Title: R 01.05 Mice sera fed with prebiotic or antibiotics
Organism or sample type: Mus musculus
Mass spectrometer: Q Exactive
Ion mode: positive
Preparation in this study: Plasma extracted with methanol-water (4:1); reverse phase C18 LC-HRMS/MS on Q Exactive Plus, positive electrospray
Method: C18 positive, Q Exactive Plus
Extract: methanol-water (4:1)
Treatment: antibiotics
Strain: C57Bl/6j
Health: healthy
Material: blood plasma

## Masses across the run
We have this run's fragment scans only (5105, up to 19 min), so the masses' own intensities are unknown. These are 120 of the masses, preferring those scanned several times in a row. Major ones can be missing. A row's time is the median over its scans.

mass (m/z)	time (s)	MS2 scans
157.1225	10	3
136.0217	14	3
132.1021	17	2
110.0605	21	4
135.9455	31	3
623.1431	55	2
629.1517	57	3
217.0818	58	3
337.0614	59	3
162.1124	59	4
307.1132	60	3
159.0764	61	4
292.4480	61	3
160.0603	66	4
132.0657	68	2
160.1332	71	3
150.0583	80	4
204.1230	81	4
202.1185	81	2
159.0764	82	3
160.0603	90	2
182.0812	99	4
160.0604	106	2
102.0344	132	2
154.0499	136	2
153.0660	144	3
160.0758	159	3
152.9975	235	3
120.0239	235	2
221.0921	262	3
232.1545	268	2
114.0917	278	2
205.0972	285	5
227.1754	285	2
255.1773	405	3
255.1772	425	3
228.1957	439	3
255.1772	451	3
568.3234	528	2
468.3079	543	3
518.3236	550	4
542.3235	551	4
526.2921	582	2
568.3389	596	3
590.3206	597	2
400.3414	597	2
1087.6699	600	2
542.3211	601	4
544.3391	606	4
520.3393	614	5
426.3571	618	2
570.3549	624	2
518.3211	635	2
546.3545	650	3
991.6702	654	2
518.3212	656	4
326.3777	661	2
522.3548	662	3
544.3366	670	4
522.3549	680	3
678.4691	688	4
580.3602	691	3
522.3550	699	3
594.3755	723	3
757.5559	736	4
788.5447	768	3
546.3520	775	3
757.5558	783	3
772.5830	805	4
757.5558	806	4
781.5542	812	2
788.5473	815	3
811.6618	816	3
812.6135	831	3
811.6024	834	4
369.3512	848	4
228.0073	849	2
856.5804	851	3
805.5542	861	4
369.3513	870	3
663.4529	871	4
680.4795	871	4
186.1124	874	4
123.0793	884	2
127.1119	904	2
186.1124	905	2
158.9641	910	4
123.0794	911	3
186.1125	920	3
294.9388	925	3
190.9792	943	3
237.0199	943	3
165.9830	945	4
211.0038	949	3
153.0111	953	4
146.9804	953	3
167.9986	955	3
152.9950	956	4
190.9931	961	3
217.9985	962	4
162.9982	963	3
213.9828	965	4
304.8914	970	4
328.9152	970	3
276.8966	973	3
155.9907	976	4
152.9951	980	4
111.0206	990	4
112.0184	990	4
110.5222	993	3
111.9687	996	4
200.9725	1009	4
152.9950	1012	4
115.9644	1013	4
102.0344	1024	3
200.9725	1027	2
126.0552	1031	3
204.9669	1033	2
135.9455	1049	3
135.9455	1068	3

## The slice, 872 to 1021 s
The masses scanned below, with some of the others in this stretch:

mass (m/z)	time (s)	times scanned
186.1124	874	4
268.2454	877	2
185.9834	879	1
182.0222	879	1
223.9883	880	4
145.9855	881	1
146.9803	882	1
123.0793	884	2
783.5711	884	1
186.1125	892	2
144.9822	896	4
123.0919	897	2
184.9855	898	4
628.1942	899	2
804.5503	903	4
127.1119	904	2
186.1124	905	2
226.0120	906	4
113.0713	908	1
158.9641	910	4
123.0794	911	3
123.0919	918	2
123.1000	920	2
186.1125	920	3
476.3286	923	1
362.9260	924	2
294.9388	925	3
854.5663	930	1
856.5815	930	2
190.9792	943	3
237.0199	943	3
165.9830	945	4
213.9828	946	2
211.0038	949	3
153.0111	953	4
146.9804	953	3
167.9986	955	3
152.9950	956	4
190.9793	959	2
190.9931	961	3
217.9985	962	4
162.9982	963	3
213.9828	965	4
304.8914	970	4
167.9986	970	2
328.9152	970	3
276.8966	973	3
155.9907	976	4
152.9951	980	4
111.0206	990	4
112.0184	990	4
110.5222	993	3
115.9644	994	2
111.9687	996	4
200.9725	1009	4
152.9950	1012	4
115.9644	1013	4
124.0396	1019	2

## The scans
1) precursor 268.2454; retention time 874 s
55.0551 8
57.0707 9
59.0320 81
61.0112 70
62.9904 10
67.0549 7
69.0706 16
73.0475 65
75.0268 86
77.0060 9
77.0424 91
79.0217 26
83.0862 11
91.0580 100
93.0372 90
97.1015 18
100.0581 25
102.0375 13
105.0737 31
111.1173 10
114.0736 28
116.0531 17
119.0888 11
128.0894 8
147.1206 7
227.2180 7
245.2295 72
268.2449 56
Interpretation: Formula: undetermined. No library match.

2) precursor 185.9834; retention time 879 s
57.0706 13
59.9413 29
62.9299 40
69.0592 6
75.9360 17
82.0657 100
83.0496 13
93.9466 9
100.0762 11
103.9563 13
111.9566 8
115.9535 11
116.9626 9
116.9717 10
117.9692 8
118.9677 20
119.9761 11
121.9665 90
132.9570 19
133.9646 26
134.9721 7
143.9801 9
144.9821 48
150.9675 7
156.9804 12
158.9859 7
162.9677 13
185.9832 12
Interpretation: Likely inorganic or metal-containing ion.

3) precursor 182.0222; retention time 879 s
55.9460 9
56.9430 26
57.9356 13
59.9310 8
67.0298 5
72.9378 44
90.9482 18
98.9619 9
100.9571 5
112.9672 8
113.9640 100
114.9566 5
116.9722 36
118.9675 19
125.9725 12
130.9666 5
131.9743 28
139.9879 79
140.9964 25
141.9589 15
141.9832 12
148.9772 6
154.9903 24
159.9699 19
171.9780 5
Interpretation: Likely inorganic or metal-containing ion.

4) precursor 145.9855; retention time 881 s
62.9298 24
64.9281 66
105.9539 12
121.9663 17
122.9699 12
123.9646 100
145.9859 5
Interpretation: Likely inorganic or metal-containing ion.

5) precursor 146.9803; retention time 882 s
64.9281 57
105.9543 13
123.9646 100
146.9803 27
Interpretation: Likely inorganic or metal-containing ion.

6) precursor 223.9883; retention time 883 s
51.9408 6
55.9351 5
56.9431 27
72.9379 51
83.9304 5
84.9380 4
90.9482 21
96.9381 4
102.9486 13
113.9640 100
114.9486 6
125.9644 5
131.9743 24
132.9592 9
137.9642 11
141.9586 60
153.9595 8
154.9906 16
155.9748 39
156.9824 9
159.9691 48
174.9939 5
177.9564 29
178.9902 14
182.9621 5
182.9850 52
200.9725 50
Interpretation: Likely inorganic or metal-containing ion.

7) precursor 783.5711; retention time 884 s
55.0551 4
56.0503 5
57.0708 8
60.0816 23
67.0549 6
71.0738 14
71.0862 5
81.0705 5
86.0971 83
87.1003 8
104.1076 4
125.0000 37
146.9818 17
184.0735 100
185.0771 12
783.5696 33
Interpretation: Best ion formula, uncertain: C42H82NNaO8P+. The selected precursor is its M+1 isotope peak.

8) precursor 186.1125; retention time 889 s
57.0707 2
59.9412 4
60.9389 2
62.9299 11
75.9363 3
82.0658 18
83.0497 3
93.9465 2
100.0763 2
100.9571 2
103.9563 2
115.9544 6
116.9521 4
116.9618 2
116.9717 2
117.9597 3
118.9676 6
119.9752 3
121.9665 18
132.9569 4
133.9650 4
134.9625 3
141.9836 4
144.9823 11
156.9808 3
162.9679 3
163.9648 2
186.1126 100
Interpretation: Likely inorganic or metal-containing ion.

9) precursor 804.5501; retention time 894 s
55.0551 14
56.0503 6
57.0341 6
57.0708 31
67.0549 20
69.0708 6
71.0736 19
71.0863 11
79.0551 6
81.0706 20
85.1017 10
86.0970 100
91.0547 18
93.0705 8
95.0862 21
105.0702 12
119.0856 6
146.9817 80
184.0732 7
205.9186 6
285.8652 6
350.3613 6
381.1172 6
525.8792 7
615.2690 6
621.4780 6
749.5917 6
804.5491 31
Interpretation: Ion C44H80NNaO8P+, likely [M+Na]+ of C44H80NO8P; structure open.
Fragment ions:
55.0551 C4H7+
56.0503 C3H6N+
57.0341 C3H5O+
57.0708 C4H9+
67.0549 C5H7+
69.0708 C5H9+
71.0863 C5H11+
79.0551 C6H7+
81.0706 C6H9+
85.1017 C6H13+
86.0970 C5H12N+
91.0547 C7H7+
93.0705 C7H9+
95.0862 C7H11+
105.0702 C8H9+
119.0856 C9H11+
146.9817 C2H5NaO4P+
804.5491 C44H80NNaO8P+ precursor

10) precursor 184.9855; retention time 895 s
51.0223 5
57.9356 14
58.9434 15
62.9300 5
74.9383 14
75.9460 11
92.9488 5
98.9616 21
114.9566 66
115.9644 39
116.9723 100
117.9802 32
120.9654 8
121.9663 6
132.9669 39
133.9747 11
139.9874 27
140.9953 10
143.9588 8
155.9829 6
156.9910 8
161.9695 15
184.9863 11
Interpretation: Likely inorganic or metal-containing ion.

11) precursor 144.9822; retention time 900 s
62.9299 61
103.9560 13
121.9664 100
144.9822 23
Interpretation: Likely inorganic or metal-containing ion. A better scan would help confirm this.

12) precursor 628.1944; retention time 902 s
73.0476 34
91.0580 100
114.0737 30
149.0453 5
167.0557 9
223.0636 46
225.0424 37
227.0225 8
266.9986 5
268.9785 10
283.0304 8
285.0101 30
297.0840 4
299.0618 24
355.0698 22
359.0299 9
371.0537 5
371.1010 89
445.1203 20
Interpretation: Likely siloxane background ion.

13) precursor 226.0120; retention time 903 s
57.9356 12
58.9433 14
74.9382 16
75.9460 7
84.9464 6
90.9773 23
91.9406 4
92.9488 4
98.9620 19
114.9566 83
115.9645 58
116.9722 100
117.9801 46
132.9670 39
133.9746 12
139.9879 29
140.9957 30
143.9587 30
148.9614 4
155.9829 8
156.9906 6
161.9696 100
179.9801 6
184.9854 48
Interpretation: Likely inorganic or metal-containing ion.

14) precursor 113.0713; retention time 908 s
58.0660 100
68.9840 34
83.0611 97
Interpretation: Ion C5H9N2O+, likely [M+H]+ of C5H8N2O; structure open. A better scan would help confirm this.
Fragment ions:
58.0660 C3H8N+
83.0611 C4H7N2+

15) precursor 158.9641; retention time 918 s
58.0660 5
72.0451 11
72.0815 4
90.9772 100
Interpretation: Formula: undetermined. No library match.

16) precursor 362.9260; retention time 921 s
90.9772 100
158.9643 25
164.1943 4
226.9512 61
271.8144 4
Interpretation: Likely salt cluster ion.

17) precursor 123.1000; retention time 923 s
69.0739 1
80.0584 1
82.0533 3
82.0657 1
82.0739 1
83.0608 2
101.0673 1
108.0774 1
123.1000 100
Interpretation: Formula: undetermined. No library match.

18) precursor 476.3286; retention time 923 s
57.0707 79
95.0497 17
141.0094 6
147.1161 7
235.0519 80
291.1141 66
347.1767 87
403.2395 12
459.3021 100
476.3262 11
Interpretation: [M+NH4]+ of C28H43O3P; best candidate, uncertain: bis(2,4-ditert-butylphenyl) hydrogen phosphite, CC(C)(C)c1ccc(OP(O)Oc2ccc(C(C)(C)C)cc2C(C)(C)C)c(C(C)(C)C)c1.
Fragment ions:
57.0707 C4H9+
235.0519 C12H12O3P+
291.1141 C16H20O3P+
347.1767 C20H28O3P+
403.2395 C24H36O3P+
459.3021 C28H44O3P+
476.3262 C28H47NO3P+ precursor
Candidates for C28H43O3P [M+NH4]+, with the chance of each:
55% bis(2,4-ditert-butylphenyl) hydrogen phosphite, CC(C)(C)c1ccc(OP(O)Oc2ccc(C(C)(C)C)cc2C(C)(C)C)c(C(C)(C)C)c1
45% none of these

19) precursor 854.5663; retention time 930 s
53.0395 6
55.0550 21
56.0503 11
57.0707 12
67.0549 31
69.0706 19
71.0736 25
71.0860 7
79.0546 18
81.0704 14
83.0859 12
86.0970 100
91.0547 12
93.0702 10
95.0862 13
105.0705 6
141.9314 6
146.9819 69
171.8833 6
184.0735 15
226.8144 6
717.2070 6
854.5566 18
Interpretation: Best ion formula, uncertain: C48H82NNaO8P+.
Fragment ions:
53.0395 C4H5+
55.0550 C4H7+
56.0503 C3H6N+
57.0707 C4H9+
67.0549 C5H7+
69.0706 C5H9+
71.0860 C5H11+
79.0546 C6H7+
81.0704 C6H9+
83.0859 C6H11+
86.0970 C5H12N+
91.0547 C7H7+
93.0702 C7H9+
95.0862 C7H11+
105.0705 C8H9+
146.9819 C2H5NaO4P+

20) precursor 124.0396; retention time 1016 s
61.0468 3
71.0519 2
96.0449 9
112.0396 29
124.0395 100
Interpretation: Ion C6H6NO2+, likely [M+H]+ of C6H5NO2; structure open. A better scan would help confirm this.
Fragment ions:
96.0449 C5H6NO+
124.0395 C6H6NO2+ precursor

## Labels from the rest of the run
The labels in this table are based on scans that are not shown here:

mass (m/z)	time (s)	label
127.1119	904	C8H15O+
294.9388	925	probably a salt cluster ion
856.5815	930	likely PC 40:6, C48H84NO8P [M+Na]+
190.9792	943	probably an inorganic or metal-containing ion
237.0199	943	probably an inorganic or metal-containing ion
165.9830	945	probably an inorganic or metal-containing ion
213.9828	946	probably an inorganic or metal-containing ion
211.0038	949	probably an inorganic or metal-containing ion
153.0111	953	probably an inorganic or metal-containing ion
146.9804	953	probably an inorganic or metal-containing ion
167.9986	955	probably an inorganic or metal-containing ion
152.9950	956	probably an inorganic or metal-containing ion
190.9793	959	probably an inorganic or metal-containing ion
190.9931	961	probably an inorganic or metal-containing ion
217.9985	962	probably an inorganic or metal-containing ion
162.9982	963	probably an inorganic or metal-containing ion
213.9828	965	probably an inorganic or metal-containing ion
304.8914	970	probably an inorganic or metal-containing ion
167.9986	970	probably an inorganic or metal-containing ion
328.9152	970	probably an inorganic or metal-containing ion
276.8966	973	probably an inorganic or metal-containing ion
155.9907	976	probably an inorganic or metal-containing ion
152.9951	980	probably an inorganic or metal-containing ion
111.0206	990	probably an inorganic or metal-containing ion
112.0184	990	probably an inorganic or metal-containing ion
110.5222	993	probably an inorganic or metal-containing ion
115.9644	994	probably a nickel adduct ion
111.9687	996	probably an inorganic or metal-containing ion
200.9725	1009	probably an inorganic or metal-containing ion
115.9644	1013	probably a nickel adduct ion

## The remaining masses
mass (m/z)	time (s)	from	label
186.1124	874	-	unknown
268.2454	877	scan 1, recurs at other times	unknown (perhaps background, or a peak's tail)
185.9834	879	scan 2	probably an inorganic or metal-containing ion
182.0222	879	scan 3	probably an inorganic or metal-containing ion
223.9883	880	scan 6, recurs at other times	probably an inorganic or metal-containing ion (perhaps background, or a peak's tail)
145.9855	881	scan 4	probably an inorganic or metal-containing ion
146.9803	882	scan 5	probably an inorganic or metal-containing ion
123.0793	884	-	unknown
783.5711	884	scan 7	perhaps an isotope peak of C42H82NNaO8P+
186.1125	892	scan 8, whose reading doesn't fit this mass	unknown
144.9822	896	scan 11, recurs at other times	probably an inorganic or metal-containing ion (perhaps background, or a peak's tail)
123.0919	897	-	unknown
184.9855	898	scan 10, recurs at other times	probably an inorganic or metal-containing ion (perhaps background, or a peak's tail)
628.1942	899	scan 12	probably a siloxane background ion
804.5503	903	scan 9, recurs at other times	probably C44H80NO8P [M+Na]+ (perhaps background, or a peak's tail)
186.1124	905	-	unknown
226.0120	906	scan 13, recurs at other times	probably an inorganic or metal-containing ion (perhaps background, or a peak's tail)
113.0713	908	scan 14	probably C5H8N2O [M+H]+
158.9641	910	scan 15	unknown
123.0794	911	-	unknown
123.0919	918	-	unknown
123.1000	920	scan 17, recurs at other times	unknown (perhaps background, or a peak's tail)
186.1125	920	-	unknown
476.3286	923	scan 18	tentatively bis(2,4-ditert-butylphenyl) hydrogen phosphite, C28H43O3P [M+NH4]+, usually a lab contaminant
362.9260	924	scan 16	probably a salt cluster ion
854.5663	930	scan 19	tentatively C48H82NNaO8P+
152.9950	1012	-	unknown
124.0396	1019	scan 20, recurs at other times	probably C6H5NO2 [M+H]+ (perhaps background, or a peak's tail)